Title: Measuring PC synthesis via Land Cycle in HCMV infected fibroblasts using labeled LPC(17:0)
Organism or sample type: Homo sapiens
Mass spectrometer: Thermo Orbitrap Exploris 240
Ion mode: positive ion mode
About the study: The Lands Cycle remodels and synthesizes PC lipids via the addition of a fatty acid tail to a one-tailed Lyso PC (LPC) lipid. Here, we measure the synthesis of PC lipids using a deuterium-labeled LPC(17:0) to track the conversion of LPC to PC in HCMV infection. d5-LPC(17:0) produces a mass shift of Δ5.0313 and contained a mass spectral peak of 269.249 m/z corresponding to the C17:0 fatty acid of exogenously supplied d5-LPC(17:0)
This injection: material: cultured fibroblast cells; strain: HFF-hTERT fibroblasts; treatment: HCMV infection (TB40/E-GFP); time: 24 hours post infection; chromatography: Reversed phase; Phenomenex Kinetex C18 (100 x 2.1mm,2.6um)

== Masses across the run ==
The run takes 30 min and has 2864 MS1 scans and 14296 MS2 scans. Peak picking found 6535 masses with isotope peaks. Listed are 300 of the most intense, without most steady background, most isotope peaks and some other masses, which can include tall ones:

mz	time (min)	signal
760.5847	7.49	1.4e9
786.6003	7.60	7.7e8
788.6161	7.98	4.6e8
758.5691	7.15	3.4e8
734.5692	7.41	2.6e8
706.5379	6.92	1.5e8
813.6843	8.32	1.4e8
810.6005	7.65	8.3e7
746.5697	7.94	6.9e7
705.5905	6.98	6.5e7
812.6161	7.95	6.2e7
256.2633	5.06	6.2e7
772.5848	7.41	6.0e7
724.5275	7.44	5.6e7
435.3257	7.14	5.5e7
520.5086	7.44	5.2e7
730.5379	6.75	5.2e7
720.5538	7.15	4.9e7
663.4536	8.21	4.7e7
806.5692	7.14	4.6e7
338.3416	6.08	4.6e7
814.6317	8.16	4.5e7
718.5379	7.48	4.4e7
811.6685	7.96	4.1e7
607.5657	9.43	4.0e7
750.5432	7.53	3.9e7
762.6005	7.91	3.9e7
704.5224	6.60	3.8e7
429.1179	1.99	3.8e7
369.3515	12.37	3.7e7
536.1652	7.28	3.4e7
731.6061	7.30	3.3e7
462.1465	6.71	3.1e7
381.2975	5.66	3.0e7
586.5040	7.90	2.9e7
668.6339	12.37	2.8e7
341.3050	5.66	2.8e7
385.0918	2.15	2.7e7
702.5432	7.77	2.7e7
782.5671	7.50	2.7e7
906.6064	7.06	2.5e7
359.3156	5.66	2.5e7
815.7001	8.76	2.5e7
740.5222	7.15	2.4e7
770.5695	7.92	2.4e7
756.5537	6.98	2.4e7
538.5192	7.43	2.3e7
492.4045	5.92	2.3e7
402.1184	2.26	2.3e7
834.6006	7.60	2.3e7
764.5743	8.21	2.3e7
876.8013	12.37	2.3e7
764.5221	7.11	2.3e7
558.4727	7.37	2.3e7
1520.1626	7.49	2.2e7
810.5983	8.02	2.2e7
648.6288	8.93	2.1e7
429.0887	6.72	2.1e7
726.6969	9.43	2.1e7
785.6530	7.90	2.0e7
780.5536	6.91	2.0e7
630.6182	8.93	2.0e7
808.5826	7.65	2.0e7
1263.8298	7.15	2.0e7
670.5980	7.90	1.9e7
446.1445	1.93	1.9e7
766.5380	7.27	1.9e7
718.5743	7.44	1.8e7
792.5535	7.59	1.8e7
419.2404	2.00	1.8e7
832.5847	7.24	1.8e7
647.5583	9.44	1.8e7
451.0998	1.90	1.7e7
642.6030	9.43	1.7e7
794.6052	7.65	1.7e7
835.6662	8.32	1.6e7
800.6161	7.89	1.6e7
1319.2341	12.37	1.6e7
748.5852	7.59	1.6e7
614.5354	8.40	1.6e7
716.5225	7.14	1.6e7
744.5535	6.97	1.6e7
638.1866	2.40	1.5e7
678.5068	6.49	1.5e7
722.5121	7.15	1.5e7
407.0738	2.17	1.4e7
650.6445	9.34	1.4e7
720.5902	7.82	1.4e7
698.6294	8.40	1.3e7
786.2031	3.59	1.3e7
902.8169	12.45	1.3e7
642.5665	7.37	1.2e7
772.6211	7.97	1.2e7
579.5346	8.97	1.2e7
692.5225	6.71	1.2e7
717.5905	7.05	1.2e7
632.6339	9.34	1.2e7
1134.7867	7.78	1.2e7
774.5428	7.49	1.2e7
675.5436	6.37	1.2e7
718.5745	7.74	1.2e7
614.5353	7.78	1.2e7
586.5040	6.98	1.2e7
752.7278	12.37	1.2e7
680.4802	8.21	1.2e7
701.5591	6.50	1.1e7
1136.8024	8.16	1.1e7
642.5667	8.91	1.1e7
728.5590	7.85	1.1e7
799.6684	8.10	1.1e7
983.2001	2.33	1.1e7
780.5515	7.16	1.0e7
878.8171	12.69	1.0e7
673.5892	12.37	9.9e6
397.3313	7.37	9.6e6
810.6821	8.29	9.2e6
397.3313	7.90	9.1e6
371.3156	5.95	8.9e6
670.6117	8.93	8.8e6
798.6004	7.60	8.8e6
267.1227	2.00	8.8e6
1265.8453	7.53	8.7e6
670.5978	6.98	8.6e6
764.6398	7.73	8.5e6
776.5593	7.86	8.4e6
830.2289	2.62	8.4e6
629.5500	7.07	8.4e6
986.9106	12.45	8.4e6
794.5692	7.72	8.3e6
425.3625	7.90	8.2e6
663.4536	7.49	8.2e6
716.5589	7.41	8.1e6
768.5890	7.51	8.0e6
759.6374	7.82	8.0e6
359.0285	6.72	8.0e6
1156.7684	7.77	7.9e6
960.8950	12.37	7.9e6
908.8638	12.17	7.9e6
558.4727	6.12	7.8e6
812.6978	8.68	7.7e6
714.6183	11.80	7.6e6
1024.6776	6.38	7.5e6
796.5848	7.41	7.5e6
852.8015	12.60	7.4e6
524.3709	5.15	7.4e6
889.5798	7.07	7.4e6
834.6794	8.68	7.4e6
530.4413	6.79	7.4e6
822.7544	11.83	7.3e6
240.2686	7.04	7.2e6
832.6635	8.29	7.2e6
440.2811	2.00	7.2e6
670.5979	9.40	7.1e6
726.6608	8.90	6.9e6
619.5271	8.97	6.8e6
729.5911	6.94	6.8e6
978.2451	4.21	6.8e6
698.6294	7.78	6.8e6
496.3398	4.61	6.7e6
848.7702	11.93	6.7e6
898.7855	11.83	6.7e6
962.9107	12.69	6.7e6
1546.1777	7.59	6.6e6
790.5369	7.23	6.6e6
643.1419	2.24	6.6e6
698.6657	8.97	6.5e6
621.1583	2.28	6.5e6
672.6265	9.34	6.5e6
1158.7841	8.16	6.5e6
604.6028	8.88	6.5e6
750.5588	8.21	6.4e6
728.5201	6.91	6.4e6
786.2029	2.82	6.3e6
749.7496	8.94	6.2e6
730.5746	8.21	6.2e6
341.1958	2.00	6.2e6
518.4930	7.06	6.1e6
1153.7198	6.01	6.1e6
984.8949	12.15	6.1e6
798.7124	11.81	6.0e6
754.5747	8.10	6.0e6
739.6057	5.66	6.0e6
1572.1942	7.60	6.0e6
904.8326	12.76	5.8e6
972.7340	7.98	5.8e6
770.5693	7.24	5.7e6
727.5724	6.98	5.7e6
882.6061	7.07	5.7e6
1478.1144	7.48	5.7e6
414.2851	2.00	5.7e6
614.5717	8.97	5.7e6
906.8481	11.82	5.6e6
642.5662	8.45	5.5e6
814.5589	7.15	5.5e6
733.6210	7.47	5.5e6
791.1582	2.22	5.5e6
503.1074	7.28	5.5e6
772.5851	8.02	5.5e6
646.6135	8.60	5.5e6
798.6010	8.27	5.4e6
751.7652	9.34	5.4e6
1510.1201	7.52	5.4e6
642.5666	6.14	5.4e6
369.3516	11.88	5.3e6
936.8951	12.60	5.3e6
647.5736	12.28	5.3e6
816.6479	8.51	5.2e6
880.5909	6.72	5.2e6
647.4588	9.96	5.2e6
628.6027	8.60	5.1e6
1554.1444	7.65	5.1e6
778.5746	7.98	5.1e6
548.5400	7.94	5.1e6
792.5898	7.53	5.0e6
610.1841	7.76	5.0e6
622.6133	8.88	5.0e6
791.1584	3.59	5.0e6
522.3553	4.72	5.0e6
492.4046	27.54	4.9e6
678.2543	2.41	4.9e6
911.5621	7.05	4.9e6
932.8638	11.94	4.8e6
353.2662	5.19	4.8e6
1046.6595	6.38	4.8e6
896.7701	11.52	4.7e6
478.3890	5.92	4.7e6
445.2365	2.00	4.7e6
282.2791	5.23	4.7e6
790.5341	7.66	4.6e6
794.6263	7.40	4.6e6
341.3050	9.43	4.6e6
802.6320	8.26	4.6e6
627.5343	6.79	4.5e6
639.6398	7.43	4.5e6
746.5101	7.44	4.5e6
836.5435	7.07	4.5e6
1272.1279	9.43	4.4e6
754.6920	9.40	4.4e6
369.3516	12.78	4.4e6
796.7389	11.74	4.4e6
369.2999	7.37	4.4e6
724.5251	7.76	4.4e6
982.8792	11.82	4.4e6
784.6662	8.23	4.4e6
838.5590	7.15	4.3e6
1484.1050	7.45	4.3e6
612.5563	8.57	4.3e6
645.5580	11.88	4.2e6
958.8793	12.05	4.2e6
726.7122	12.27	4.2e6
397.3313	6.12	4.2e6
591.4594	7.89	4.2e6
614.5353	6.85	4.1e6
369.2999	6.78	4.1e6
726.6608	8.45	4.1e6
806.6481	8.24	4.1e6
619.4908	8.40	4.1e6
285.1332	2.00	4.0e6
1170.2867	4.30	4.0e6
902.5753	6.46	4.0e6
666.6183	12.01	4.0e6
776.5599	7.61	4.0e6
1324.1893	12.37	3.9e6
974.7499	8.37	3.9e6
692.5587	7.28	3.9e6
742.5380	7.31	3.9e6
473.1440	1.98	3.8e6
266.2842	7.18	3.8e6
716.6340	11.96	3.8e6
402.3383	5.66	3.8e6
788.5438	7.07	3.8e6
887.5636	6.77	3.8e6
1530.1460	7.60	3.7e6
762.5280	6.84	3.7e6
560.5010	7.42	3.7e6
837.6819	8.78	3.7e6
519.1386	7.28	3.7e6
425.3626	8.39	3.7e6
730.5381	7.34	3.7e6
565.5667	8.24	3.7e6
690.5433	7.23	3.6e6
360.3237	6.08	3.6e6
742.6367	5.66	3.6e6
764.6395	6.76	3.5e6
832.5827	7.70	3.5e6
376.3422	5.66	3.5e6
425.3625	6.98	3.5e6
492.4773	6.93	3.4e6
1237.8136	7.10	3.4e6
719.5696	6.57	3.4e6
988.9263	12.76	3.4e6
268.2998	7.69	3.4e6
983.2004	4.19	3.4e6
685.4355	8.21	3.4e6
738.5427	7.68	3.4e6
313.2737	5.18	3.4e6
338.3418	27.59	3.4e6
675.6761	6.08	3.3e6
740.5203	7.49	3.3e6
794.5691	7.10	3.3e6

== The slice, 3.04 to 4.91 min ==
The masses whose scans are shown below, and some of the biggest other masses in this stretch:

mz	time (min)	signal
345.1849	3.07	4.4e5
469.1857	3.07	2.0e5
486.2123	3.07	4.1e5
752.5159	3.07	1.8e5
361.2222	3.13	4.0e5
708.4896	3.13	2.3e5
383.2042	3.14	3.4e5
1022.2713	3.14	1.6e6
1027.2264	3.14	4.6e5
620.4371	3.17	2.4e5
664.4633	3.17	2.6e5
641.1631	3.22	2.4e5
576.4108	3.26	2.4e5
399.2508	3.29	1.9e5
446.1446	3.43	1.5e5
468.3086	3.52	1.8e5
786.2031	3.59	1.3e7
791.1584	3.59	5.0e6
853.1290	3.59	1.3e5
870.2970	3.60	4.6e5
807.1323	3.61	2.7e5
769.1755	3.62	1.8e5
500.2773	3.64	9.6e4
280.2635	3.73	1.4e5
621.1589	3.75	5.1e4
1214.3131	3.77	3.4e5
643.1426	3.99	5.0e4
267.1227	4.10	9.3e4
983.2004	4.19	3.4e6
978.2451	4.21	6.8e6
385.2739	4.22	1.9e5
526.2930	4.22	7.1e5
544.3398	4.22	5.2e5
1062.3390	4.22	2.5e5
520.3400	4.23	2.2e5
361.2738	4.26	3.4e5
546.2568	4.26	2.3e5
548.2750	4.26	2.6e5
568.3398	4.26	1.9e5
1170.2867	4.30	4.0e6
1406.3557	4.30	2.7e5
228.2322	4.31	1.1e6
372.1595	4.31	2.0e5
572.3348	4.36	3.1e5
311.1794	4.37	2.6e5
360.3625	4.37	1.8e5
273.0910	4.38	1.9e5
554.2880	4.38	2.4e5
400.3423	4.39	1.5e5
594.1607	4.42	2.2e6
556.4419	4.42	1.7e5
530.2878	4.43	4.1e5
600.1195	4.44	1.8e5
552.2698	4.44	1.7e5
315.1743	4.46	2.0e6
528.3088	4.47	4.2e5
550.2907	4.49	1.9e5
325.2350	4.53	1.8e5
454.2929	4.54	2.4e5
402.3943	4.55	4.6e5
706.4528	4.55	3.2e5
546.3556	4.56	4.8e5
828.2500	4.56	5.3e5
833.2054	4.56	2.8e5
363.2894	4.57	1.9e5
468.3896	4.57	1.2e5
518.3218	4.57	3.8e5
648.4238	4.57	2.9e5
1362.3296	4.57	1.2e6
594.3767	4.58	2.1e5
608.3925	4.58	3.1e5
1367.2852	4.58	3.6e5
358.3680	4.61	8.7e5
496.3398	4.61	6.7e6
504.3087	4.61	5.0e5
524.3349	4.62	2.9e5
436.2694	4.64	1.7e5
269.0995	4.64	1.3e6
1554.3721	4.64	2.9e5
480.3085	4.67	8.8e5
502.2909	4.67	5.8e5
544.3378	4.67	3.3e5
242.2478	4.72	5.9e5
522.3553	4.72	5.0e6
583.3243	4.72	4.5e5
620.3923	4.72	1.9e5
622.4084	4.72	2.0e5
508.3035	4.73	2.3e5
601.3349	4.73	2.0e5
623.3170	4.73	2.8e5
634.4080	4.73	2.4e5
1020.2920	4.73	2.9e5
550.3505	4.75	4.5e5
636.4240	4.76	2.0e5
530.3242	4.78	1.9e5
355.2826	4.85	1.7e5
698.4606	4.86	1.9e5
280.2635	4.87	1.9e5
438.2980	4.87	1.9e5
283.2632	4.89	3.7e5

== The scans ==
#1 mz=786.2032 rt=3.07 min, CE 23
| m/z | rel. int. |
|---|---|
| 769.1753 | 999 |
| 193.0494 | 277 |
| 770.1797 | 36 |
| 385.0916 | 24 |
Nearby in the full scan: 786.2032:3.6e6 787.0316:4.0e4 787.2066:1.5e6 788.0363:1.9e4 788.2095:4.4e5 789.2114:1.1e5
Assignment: Precursor loses NH3 to 769.1753. [M+NH4]+ of C40H32O16, probably O=C1OCCOC(=O)c2ccc(cc2)C(=O)OCCOC(=O)c2ccc(cc2)C(=O)OCCOC(=O)c2ccc(cc2)C(=O)OCCOC(=O)c2ccc1cc2.
Ranked candidates for C40H32O16 [M+NH4]+:
  O=C1OCCOC(=O)c2ccc(cc2)C(=O)OCCOC(=O)c2ccc(cc2)C(=O)OCCOC(=O)c2ccc(cc2)C(=O)OCCOC(=O)c2ccc1cc2 (72%)
  something else (28%)

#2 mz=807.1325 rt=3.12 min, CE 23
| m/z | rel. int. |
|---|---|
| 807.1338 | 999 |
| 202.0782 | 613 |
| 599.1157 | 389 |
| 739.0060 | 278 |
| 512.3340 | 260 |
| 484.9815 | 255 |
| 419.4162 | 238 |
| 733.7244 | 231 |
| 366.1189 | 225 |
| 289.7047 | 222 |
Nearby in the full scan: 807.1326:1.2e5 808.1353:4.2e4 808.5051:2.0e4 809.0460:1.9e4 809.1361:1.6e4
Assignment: Comes out with scan 1, and the two masses fit one molecule, C40H32O16, as [M+NH4]+ there and [M+K]+ here. That would make the ion C40H32KO16+.

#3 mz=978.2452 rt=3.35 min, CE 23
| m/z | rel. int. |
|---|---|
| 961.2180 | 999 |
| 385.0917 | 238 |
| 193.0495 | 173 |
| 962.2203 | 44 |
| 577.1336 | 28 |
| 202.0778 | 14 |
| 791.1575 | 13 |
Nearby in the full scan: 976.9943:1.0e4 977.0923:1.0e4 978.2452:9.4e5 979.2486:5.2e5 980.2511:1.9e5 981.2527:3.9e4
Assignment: Precursor loses NH3 to 961.2180. [M+NH4]+ of C50H40O20, probably O=C1OCCOC(=O)c2ccc(cc2)C(=O)OCCOC(=O)c2ccc(cc2)C(=O)OCCOC(=O)c2ccc(cc2)C(=O)OCCOC(=O)c2ccc(cc2)C(=O)OCCOC(=O)c2ccc1cc2.
Ranked candidates for C50H40O20 [M+NH4]+:
  O=C1OCCOC(=O)c2ccc(cc2)C(=O)OCCOC(=O)c2ccc(cc2)C(=O)OCCOC(=O)c2ccc(cc2)C(=O)OCCOC(=O)c2ccc(cc2)C(=O)OCCOC(=O)c2ccc1cc2 (80%)
  something else (20%)

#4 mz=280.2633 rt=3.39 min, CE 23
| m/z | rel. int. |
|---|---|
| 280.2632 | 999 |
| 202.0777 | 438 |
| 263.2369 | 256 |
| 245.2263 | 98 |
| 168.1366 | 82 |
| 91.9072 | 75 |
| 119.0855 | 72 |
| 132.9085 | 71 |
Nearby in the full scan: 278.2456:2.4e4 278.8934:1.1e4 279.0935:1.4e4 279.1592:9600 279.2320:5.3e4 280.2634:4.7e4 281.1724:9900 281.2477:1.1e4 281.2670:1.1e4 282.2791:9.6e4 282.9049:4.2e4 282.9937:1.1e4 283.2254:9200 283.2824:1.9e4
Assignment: Precursor loses NH3 to 263.2369, H2O + NH3 to 245.2263. Ion formula probably C18H34NO+.

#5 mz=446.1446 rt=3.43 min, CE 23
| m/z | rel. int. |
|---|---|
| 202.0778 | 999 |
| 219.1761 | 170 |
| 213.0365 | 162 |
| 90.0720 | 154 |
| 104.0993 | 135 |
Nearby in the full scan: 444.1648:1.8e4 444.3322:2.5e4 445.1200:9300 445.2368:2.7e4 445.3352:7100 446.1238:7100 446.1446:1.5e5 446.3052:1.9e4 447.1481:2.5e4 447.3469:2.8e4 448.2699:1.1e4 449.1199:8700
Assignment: Ranked ion formulas (unconfirmed): C21H24F3KN3O2+ 0.58. The first would be C21H24F3N3O2 as [M+K]+. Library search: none.

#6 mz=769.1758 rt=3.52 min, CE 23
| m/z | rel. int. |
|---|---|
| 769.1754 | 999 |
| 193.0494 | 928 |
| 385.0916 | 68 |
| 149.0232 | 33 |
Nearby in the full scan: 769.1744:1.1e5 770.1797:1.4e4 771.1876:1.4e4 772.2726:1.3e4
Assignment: This mass peaks at the same time as that of scan 1, and together they fit one molecule, C40H32O16, as [M+NH4]+ there and [M+H]+ here. Without that clue: [2M+H]+ of C20H16O8; best candidate, uncertain: O=C1OCCOC(=O)c2ccc(cc2)C(=O)OCCOC(=O)c2ccc1cc2. Another ion of the same compound would help confirm this.

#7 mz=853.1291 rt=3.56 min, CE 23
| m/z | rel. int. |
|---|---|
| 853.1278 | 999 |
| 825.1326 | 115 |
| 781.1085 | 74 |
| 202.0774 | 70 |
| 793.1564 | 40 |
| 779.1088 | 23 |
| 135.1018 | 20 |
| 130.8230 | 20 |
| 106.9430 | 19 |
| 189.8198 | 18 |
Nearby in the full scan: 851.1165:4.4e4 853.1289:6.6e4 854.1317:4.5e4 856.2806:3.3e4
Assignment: Precursor loses CO to 825.1326. Formula: undetermined. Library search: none.

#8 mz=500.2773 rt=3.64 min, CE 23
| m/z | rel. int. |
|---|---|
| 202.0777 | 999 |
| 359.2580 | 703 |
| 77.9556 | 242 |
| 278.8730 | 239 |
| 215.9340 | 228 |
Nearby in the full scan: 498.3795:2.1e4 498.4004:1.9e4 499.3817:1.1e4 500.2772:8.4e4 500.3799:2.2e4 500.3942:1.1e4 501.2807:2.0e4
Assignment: Fragments are those of a lysophosphatidylethanolamine. Mass fits LPE 20:5, C25H42NO7P, as [M+H]+. The chain is known only by its carbons and double bonds.

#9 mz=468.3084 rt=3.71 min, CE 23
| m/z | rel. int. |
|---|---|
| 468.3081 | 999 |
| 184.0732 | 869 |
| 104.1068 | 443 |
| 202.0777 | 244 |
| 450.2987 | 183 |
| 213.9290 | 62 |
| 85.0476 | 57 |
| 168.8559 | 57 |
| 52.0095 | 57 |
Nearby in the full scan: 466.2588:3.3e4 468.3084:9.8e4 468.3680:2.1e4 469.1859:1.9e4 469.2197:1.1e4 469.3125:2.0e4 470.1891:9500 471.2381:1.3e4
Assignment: Fragments are those of a lysophosphatidylcholine. Mass fits LPC 14:0, C22H46NO7P, as [M+H]+. Branching and the place of the chain on the backbone are not determined.

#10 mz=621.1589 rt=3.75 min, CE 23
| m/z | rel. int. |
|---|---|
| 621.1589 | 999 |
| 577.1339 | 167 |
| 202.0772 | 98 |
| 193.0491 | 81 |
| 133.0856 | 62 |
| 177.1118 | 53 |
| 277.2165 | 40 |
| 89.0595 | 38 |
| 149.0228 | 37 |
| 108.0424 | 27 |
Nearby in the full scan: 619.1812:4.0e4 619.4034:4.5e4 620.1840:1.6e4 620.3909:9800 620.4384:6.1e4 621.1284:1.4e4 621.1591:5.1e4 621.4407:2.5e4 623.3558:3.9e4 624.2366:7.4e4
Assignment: Formula: undetermined. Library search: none.

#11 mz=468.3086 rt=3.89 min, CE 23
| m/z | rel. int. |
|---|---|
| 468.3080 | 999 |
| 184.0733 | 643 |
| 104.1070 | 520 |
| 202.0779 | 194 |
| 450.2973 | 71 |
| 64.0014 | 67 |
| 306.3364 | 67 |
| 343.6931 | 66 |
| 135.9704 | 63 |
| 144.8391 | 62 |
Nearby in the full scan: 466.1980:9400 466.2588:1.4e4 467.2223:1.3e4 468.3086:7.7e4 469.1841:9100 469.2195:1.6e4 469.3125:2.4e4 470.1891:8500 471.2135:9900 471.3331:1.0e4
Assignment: lysophosphatidylcholine; LPC 14:0; C22H46NO7P; [M+H]+.

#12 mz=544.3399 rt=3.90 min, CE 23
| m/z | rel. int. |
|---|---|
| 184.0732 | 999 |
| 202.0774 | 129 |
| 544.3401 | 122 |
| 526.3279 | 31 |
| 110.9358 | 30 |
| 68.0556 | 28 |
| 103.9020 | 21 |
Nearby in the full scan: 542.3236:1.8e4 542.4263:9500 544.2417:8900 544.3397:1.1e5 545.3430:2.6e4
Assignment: Ion formula C28H51NO7P+; adduct and structure open. Class: Glycerophospholipids.

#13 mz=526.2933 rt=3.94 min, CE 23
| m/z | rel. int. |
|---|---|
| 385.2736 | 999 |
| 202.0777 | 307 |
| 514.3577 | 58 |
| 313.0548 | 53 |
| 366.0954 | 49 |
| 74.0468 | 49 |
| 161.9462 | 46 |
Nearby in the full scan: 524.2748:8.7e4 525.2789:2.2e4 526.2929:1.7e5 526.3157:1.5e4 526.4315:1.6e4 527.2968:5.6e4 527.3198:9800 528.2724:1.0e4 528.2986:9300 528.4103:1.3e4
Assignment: LPE 22:6, C27H44NO7P, [M+H]+; lysophosphatidylethanolamine by its class-specific fragments. Double-bond position and branching are not determined.

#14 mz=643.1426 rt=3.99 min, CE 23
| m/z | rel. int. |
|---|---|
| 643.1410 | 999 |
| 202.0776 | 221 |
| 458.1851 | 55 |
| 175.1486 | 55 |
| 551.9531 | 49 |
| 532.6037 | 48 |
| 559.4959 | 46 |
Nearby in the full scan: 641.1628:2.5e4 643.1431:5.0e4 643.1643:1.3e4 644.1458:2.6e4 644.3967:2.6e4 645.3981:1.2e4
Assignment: Ranked ion formulas (unconfirmed): C32H28NaO13+ 0.19. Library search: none.

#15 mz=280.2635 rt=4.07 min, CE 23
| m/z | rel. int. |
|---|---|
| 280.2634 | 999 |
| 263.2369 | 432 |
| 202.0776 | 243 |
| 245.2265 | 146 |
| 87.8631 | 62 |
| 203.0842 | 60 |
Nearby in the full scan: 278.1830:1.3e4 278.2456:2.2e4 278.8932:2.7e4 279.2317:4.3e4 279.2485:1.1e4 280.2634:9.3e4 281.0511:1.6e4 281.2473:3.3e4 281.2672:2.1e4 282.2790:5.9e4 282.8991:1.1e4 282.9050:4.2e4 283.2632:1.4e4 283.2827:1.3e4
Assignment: Ion formula C18H34NO+; adduct and structure open.

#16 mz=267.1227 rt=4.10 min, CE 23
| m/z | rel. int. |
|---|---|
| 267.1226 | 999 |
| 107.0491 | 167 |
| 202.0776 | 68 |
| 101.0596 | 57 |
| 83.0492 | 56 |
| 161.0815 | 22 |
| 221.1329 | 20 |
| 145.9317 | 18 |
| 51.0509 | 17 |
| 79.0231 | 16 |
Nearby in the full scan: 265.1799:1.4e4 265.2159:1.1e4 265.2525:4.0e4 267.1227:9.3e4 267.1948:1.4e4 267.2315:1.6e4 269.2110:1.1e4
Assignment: Likely formula C14H18O5 ([M+H]+, ion C14H19O5+).
Ranked candidates for C14H18O5 [M+H]+:
  COC1CC(O)C2OC(c3ccccc3)OCC2O1 (9%)
  Methyl 4,6-O-benzylidene-3-deoxy-a-glucopyranoside, COC1OC2COC(c3ccccc3)OC2CC1O (8%)
  CC1OC2COC(c3ccccc3)OC2C(O)C1O (5%)
  O=C(CCc1ccc(O)cc1)OCC1(CO)COC1 (in silico) (4%)
  [5-(hydroxymethyl)-2-phenyl-1,3-dioxan-5-yl]methyl acetate, CC(=O)OCC1(CO)COC(c2ccccc2)OC1 (in silico) (3%)
  something else (71%)

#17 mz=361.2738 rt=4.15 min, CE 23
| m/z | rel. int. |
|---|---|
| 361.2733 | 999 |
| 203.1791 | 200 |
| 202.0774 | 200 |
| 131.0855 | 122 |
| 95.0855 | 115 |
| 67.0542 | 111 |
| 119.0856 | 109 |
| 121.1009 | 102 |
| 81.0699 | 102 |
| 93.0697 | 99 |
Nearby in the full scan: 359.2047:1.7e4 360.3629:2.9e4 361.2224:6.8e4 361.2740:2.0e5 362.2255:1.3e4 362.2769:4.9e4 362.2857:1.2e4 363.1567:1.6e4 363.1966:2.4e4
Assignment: Ion formula C23H37O3+; adduct and structure open.

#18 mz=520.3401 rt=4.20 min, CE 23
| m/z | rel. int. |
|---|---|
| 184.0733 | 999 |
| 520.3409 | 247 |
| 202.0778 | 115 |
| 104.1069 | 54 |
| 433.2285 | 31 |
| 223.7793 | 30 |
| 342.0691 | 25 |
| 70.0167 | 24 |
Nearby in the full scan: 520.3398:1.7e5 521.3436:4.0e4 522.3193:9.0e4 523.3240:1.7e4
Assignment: Fragments are those of a lysophosphatidylcholine. Mass fits LPC 18:2, C26H50NO7P, as [M+H]+.

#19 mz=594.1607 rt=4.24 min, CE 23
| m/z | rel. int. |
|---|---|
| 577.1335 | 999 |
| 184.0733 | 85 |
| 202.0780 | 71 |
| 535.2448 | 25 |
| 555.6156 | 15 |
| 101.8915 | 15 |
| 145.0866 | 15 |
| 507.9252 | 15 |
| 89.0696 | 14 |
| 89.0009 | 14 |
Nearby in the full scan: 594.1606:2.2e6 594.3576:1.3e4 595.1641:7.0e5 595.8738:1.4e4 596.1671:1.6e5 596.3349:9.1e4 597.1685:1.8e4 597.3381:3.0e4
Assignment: Precursor loses NH3 to 577.1335. Ion formula probably C30H28NO12+.

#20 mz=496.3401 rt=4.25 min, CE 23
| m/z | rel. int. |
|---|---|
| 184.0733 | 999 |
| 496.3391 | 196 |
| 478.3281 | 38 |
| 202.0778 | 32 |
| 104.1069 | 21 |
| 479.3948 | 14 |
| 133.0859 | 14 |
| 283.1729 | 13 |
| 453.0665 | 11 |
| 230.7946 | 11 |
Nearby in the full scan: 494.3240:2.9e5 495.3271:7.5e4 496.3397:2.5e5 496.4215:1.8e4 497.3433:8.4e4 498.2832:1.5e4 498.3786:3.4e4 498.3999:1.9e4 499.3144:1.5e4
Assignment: Lipid: LPC 16:0 (C24H50NO7P, [M+H]+). The spectrum gives chain length, not branching or attachment site.

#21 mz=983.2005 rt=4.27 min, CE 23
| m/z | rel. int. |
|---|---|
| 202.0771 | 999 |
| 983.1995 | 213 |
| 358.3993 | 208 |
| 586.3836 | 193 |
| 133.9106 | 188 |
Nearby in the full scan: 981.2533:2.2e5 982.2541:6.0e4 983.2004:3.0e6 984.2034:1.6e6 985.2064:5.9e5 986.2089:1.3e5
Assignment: This mass peaks at the same time as that of scan 3, and together they fit one molecule, C50H40O20, as [M+NH4]+ there and [M+Na]+ here. [M+Na]+ of C50H40O20, probably O=C1OCCOC(=O)c2ccc(cc2)C(=O)OCCOC(=O)c2ccc(cc2)C(=O)OCCOC(=O)c2ccc(cc2)C(=O)OCCOC(=O)c2ccc(cc2)C(=O)OCCOC(=O)c2ccc1cc2. Another ion of the same compound would help confirm this.

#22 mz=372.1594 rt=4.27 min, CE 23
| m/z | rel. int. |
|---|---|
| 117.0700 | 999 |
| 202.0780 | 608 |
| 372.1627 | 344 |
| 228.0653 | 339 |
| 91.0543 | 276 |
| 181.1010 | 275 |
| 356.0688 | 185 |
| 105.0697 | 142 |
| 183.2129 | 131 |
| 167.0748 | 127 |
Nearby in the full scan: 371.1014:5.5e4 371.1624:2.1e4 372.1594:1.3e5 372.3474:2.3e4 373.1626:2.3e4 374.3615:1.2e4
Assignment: Ion formula probably C24H22NO3+.

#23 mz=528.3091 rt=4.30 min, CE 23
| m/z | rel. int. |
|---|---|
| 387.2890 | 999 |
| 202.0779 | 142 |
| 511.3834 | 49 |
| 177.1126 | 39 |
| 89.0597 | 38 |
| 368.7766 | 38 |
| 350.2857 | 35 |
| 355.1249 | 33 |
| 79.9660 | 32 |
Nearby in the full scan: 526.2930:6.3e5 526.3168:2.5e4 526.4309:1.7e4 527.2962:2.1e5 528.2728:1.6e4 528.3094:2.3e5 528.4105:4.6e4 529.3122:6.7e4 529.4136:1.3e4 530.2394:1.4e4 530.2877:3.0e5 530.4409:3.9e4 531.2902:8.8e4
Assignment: Lipid: LPE 22:5 (C27H46NO7P, [M+H]+).

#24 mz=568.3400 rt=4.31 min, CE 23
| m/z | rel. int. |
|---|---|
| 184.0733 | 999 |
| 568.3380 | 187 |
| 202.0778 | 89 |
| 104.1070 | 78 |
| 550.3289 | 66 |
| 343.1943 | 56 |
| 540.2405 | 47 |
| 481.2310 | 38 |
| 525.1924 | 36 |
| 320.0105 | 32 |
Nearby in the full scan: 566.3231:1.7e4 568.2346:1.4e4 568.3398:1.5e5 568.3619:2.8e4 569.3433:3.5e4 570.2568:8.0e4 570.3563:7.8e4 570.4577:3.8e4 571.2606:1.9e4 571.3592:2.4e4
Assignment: [M+H]+ of LPC 22:6, C30H50NO7P (rule-based lipid annotation).

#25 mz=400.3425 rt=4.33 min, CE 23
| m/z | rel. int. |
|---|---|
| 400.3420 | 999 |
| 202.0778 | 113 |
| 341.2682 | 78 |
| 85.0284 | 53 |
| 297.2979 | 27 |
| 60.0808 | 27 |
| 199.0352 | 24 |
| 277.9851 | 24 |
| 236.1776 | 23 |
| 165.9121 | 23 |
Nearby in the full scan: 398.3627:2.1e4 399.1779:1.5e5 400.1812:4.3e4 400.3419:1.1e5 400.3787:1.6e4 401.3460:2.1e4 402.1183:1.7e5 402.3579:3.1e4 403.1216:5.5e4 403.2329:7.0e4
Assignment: [M+H]+ of CAR 16:0, C23H45NO4 (rule-based lipid annotation).

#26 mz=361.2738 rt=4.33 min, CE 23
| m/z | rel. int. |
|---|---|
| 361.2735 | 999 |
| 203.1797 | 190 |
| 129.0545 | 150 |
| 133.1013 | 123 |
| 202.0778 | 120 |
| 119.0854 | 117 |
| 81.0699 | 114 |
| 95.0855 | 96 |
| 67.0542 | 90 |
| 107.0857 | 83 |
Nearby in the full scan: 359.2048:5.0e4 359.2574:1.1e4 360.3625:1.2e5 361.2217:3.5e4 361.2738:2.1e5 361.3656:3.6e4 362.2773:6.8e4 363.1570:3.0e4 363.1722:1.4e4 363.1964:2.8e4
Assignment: Ion formula C23H37O3+; adduct and structure open.

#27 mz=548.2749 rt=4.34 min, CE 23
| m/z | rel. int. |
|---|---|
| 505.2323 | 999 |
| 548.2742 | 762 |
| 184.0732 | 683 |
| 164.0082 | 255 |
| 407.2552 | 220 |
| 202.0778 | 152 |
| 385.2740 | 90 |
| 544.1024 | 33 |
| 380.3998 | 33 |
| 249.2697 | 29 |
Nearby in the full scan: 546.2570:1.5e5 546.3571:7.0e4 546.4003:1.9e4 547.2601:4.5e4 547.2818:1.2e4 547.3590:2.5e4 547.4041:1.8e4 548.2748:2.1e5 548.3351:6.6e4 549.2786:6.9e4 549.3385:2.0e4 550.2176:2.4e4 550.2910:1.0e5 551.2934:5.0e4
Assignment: This mass peaks at the same time as that of scan 13, and together they fit one molecule, C27H44NO7P, as [M+H]+ there and [M+Na]+ here. So this ion is probably C27H44NNaO7P+.

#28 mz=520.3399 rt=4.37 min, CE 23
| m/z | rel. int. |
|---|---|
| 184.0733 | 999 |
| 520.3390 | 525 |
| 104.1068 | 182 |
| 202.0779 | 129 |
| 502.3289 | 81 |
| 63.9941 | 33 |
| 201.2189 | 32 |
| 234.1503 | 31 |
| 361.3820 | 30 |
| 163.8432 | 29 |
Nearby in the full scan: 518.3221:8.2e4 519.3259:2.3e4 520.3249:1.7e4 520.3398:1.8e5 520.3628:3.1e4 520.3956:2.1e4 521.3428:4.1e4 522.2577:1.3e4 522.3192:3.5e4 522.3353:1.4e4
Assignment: Level 3: LPC 18:2 | C26H50NO7P | [M+H]+.

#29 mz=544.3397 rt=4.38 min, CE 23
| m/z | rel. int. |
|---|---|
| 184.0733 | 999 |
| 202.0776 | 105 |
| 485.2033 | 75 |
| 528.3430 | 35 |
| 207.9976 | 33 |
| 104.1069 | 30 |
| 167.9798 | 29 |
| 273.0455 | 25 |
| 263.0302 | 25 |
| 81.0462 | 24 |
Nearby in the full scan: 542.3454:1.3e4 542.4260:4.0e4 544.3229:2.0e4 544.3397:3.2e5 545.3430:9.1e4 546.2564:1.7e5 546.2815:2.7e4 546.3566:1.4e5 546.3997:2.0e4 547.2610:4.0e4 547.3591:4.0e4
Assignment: Level 3: LPC 20:4 | C28H50NO7P | [M+H]+.

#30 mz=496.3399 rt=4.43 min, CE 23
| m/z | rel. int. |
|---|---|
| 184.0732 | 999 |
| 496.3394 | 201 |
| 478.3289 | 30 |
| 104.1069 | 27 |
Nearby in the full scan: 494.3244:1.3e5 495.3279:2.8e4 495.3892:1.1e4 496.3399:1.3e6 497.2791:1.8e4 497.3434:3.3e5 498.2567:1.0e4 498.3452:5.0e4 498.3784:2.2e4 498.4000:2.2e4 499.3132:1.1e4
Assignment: Ion formula C24H51NO7P+; adduct and structure open. Class: Glycerophospholipids.

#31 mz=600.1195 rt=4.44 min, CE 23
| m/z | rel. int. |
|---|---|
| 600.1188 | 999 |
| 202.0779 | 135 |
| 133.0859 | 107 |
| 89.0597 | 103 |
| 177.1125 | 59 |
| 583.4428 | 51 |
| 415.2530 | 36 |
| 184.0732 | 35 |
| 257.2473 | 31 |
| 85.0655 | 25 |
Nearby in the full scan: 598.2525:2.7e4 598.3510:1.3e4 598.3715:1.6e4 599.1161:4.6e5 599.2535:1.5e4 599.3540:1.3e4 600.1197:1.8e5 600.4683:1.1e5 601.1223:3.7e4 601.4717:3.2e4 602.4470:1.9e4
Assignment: Formula: undetermined. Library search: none.

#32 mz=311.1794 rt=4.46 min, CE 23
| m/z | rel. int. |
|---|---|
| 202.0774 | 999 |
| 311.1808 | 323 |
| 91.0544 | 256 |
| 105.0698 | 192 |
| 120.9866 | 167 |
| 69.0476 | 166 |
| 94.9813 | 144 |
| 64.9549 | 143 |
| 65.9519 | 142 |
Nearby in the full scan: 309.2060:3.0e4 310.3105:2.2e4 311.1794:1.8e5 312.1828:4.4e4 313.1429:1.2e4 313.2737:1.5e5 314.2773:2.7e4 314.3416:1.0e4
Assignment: Ranked ion formulas (unconfirmed): C24H23+ 0.86. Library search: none.

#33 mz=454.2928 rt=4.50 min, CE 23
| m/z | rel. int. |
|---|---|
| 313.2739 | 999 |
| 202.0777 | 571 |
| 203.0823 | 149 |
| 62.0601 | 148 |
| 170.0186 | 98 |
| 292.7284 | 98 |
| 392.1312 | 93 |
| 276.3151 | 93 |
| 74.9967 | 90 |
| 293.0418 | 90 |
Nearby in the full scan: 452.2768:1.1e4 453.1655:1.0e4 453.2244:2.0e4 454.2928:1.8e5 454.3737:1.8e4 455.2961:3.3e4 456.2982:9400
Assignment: lysophosphatidylethanolamine; LPE 16:0; C21H44NO7P; [M+H]+.

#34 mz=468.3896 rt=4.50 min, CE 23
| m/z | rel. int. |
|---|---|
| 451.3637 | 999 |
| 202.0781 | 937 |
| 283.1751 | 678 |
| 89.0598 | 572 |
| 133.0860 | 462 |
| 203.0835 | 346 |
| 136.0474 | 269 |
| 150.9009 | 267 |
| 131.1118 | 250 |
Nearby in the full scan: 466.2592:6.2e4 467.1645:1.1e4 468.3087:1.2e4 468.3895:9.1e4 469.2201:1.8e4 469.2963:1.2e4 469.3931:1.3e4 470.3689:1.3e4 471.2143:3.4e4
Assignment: Precursor loses NH3 to 451.3637. Tentatively Hexaethylene glycol monododecyl ether, CCCCCCCCCCCCOCCOCCOCCOCCOCCOCCO or a related isomer (C24H50O7, [M+NH4]+).

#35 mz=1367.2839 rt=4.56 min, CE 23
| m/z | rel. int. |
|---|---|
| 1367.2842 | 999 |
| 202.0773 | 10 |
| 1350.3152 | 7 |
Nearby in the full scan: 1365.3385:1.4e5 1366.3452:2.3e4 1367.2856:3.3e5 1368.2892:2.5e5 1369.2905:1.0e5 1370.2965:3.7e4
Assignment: Tentatively O=C1OCCOC(=O)c2ccc(cc2)C(=O)OCCOC(=O)c2ccc(cc2)C(=O)OCCOC(=O)c2ccc(cc2)C(=O)OCCOC(=O)c2ccc(cc2)C(=O)OCCOC(=O)c2ccc(cc2)C(=O)OCCOC(=O)c2ccc(cc2)C(=O)OCCOC(=O)c2ccc1cc2 or a related isomer (C70H56O28, [M+Na]+). Another ion of the same compound would help confirm this.

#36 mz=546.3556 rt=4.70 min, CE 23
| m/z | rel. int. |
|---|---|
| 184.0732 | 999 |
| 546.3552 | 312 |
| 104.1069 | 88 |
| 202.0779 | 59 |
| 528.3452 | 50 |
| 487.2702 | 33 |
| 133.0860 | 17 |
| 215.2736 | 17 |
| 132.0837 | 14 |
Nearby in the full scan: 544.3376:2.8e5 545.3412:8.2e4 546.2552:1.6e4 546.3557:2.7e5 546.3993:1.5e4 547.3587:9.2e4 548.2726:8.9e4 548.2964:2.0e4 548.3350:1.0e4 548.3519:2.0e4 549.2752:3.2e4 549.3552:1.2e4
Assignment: LPC 20:3, C28H52NO7P, [M+H]+; lysophosphatidylcholine by its class-specific fragments.

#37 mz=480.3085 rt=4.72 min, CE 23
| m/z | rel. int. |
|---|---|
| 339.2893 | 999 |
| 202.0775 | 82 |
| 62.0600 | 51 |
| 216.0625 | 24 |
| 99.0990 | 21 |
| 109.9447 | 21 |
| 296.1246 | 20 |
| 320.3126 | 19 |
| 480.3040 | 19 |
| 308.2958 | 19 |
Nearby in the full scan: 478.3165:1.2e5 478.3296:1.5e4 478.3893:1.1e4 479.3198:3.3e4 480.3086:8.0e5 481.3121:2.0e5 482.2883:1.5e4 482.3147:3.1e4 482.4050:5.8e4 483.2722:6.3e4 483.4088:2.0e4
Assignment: lysophosphatidylethanolamine; LPE 18:1; C23H46NO7P; [M+H]+. Double-bond position and branching are not determined.

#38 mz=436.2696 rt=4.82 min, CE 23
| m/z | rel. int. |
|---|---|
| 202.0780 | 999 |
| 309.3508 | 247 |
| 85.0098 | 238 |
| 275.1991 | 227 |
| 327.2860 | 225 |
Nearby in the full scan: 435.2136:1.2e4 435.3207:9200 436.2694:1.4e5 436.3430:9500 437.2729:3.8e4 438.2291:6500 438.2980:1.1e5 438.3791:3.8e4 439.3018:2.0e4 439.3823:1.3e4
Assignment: Ion formula probably C24H38NO6+.

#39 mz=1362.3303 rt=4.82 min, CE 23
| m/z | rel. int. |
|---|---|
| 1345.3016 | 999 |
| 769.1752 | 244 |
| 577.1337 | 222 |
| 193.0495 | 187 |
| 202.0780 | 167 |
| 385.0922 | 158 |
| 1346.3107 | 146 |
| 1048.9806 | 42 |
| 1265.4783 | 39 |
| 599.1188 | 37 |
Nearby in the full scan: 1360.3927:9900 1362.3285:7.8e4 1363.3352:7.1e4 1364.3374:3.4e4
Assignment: This mass peaks at the same time as that of scan 35, and the two masses fit one molecule, C70H56O28, as [M+Na]+ there and [M+NH4]+ here. Precursor loses NH3 to 1345.3016. Tentatively O=C1OCCOC(=O)c2ccc(cc2)C(=O)OCCOC(=O)c2ccc(cc2)C(=O)OCCOC(=O)c2ccc(cc2)C(=O)OCCOC(=O)c2ccc(cc2)C(=O)OCCOC(=O)c2ccc(cc2)C(=O)OCCOC(=O)c2ccc(cc2)C(=O)OCCOC(=O)c2ccc1cc2 or a related isomer (C70H56O28, [M+NH4]+).
Ranked candidates for C70H56O28 [M+NH4]+:
  O=C1OCCOC(=O)c2ccc(cc2)C(=O)OCCOC(=O)c2ccc(cc2)C(=O)OCCOC(=O)c2ccc(cc2)C(=O)OCCOC(=O)c2ccc(cc2)C(=O)OCCOC(=O)c2ccc(cc2)C(=O)OCCOC(=O)c2ccc(cc2)C(=O)OCCOC(=O)c2ccc1cc2 (18%)
  something else (82%)

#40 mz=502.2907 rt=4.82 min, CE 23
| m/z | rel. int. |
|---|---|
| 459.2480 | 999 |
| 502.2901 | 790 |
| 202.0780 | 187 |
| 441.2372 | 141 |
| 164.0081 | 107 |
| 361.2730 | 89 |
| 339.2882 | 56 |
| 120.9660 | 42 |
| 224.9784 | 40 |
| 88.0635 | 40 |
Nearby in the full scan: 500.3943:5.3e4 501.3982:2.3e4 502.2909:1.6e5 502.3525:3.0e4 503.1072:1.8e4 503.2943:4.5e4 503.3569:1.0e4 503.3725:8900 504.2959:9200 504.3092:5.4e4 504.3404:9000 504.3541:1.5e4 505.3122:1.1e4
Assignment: Appears at about the same time as scan 37, and the two masses fit one molecule, C23H46NO7P, as [M+H]+ there and [M+Na]+ here. That would make the ion C23H46NNaO7P+.

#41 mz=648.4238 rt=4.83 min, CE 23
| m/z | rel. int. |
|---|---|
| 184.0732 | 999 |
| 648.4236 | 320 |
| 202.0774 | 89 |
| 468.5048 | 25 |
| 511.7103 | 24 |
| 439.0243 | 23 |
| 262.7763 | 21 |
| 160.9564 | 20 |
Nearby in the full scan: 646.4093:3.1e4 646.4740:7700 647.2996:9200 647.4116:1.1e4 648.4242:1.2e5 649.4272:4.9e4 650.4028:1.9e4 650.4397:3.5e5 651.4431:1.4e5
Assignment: Ion formula probably C33H63NO9P+.

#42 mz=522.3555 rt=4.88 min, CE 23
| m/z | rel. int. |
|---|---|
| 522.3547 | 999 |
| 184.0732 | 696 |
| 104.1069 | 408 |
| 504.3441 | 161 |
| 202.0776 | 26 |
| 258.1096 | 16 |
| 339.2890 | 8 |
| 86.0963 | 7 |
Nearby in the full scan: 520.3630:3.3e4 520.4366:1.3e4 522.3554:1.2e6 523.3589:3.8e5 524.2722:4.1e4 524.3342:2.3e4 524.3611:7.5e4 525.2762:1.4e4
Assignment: Level 3: LPC 18:1 | C26H52NO7P | [M+H]+. The chain is known only by its carbons and double bonds.

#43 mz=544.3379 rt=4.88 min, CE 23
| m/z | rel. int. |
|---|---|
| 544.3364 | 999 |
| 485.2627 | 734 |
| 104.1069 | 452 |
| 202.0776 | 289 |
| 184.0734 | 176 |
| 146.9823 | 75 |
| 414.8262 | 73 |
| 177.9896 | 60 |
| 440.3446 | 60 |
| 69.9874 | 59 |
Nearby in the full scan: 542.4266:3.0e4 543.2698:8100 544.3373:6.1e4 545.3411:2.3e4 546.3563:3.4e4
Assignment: Elutes with scan 42, and the two masses fit one molecule, C26H52NO7P, as [M+H]+ there and [M+Na]+ here. The ion is then C26H52NNaO7P+.

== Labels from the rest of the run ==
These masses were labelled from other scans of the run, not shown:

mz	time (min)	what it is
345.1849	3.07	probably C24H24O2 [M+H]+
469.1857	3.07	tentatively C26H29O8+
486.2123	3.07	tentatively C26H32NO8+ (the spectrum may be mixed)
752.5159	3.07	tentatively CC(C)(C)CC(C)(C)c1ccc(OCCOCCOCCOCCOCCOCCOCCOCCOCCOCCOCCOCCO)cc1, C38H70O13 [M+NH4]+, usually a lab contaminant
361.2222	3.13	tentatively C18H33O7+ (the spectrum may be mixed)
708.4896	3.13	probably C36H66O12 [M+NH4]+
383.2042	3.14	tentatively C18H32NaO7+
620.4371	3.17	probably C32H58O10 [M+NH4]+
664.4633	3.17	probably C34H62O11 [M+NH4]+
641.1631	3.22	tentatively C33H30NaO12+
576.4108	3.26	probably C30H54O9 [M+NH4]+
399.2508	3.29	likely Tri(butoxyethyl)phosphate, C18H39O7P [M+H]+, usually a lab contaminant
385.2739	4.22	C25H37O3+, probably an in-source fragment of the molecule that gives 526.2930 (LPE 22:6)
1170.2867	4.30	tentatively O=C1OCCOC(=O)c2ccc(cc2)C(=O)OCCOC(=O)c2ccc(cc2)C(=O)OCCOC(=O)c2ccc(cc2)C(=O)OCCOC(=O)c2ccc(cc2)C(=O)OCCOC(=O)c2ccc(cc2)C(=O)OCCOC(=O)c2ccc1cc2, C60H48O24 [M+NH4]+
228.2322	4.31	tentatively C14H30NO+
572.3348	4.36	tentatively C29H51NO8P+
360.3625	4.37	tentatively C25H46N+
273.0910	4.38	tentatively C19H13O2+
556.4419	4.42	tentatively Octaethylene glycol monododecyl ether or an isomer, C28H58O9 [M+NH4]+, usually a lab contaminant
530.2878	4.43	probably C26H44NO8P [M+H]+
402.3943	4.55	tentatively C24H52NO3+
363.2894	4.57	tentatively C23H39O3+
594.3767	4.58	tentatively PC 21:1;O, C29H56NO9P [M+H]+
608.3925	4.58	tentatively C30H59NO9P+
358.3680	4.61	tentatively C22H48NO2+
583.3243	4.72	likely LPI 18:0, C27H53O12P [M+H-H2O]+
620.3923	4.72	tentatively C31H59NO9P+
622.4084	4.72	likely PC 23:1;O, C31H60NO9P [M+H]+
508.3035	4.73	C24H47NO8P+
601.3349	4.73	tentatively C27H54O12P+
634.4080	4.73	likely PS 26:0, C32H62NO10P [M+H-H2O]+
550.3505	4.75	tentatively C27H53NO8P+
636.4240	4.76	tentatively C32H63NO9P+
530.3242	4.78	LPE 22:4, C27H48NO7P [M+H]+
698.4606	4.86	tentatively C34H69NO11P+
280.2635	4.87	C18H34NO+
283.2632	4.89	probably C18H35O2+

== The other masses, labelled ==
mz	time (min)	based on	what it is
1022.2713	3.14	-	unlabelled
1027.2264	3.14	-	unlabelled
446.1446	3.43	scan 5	unlabelled
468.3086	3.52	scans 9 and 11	LPC 14:0, C22H46NO7P [M+H]+
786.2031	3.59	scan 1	likely O=C1OCCOC(=O)c2ccc(cc2)C(=O)OCCOC(=O)c2ccc(cc2)C(=O)OCCOC(=O)c2ccc(cc2)C(=O)OCCOC(=O)c2ccc1cc2, C40H32O16 [M+NH4]+, usually a lab contaminant
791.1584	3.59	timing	probably [M+Na]+ of the molecule that gives 786.2031 (C40H32O16), usually a lab contaminant
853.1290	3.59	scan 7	unlabelled
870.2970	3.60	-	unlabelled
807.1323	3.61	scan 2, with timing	probably [M+K]+ of the molecule that gives 786.2031 (C40H32O16), usually a lab contaminant
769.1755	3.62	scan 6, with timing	tentatively O=C1OCCOC(=O)c2ccc(cc2)C(=O)OCCOC(=O)c2ccc1cc2, C20H16O8 [2M+H]+, usually a lab contaminant, though it may just be [M+H]+ of the molecule that gives 786.2031 (C40H32O16), usually a lab contaminant
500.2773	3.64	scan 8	LPE 20:5, C25H42NO7P [M+H]+
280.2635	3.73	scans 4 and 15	tentatively C18H34NO+
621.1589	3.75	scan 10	unlabelled
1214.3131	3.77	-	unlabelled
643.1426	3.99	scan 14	unlabelled
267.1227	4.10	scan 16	probably C14H18O5 [M+H]+
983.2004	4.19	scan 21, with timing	probably [M+Na]+ of the molecule that gives 978.2451 (C50H40O20), usually a lab contaminant
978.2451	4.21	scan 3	likely O=C1OCCOC(=O)c2ccc(cc2)C(=O)OCCOC(=O)c2ccc(cc2)C(=O)OCCOC(=O)c2ccc(cc2)C(=O)OCCOC(=O)c2ccc(cc2)C(=O)OCCOC(=O)c2ccc1cc2, C50H40O20 [M+NH4]+, usually a lab contaminant
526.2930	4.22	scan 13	LPE 22:6, C27H44NO7P [M+H]+
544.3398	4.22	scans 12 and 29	LPC 20:4, C28H50NO7P [M+H]+
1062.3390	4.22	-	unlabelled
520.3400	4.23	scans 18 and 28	LPC 18:2, C26H50NO7P [M+H]+
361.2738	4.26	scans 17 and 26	C23H37O3+
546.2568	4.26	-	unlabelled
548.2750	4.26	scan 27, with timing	probably [M+Na]+ of the molecule that gives 526.2930 (LPE 22:6)
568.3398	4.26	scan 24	LPC 22:6, C30H50NO7P [M+H]+
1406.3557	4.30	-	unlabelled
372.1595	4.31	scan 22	tentatively C24H22NO3+
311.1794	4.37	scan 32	unlabelled
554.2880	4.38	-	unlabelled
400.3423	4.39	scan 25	CAR 16:0, C23H45NO4 [M+H]+
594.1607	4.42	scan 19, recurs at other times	tentatively C30H28NO12+ (perhaps background, or a peak's tail)
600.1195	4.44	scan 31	unlabelled
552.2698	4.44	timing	probably [M+Na]+ of the molecule that gives 530.2878 (C26H44NO8P)
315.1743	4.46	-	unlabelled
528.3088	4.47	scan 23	LPE 22:5, C27H46NO7P [M+H]+
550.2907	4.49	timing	probably [M+Na]+ of the molecule that gives 528.3088 (LPE 22:5)
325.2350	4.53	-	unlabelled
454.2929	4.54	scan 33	LPE 16:0, C21H44NO7P [M+H]+
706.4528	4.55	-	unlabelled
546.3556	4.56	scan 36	LPC 20:3, C28H52NO7P [M+H]+
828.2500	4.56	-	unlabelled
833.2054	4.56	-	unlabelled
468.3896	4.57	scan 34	tentatively Hexaethylene glycol monododecyl ether or an isomer, C24H50O7 [M+NH4]+, usually a lab contaminant
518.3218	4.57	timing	probably [M+Na]+ of the molecule that gives 496.3398 (LPC 16:0)
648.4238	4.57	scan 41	tentatively C33H63NO9P+
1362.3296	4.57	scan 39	tentatively O=C1OCCOC(=O)c2ccc(cc2)C(=O)OCCOC(=O)c2ccc(cc2)C(=O)OCCOC(=O)c2ccc(cc2)C(=O)OCCOC(=O)c2ccc(cc2)C(=O)OCCOC(=O)c2ccc(cc2)C(=O)OCCOC(=O)c2ccc(cc2)C(=O)OCCOC(=O)c2ccc1cc2 or an isomer, C70H56O28 [M+NH4]+
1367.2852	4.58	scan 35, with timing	probably [M+Na]+ of the molecule that gives 1362.3296 (C70H56O28)
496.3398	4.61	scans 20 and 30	LPC 16:0, C24H50NO7P [M+H]+
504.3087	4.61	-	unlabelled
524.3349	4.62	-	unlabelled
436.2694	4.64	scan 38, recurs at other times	tentatively C24H38NO6+ (perhaps background, or a peak's tail)
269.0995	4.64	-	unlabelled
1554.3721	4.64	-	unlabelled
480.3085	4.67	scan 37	LPE 18:1, C23H46NO7P [M+H]+
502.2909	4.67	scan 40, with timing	probably [M+Na]+ of the molecule that gives 480.3085 (LPE 18:1)
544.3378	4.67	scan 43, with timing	probably [M+Na]+ of the molecule that gives 522.3553 (LPC 18:1)
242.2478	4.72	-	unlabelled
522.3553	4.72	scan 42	LPC 18:1, C26H52NO7P [M+H]+
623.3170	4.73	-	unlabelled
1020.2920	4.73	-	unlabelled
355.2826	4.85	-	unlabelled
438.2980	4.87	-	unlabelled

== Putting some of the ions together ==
- At 3.59 min, 3 masses probably come from one molecule, likely O=C1OCCOC(=O)c2ccc(cc2)C(=O)OCCOC(=O)c2ccc(cc2)C(=O)OCCOC(=O)c2ccc(cc2)C(=O)OCCOC(=O)c2ccc1cc2 (C40H32O16), usually a lab contaminant: 786.2031 [M+NH4]+, 791.1584 [M+Na]+ and 807.1323 [M+K]+.
- At 4.21 min, 2 masses probably come from one molecule, likely O=C1OCCOC(=O)c2ccc(cc2)C(=O)OCCOC(=O)c2ccc(cc2)C(=O)OCCOC(=O)c2ccc(cc2)C(=O)OCCOC(=O)c2ccc(cc2)C(=O)OCCOC(=O)c2ccc1cc2 (C50H40O20), usually a lab contaminant: 978.2451 [M+NH4]+ and 983.2004 [M+Na]+.
- At 4.22 min, 3 masses probably come from one molecule, LPE 22:6 (C27H44NO7P): 526.2930 [M+H]+, 548.2750 [M+Na]+ and 385.2739 fragment.
- At 4.43 min, 2 masses probably come from one molecule, C26H44NO8P: 530.2878 [M+H]+ and 552.2698 [M+Na]+.
- At 4.47 min, 2 masses probably come from one molecule, LPE 22:5 (C27H46NO7P): 528.3088 [M+H]+ and 550.2907 [M+Na]+.
- At 4.57 min, 2 masses probably come from one molecule, tentatively O=C1OCCOC(=O)c2ccc(cc2)C(=O)OCCOC(=O)c2ccc(cc2)C(=O)OCCOC(=O)c2ccc(cc2)C(=O)OCCOC(=O)c2ccc(cc2)C(=O)OCCOC(=O)c2ccc(cc2)C(=O)OCCOC(=O)c2ccc(cc2)C(=O)OCCOC(=O)c2ccc1cc2 or an isomer (C70H56O28): 1362.3296 [M+NH4]+ and 1367.2852 [M+Na]+.
- At 4.61 min, 2 masses probably come from one molecule, LPC 16:0 (C24H50NO7P): 496.3398 [M+H]+ and 518.3218 [M+Na]+.
- At 4.67 min, 2 masses probably come from one molecule, LPE 18:1 (C23H46NO7P): 480.3085 [M+H]+ and 502.2909 [M+Na]+.
- At 4.72 min, 2 masses probably come from one molecule, LPC 18:1 (C26H52NO7P): 522.3553 [M+H]+ and 544.3378 [M+Na]+.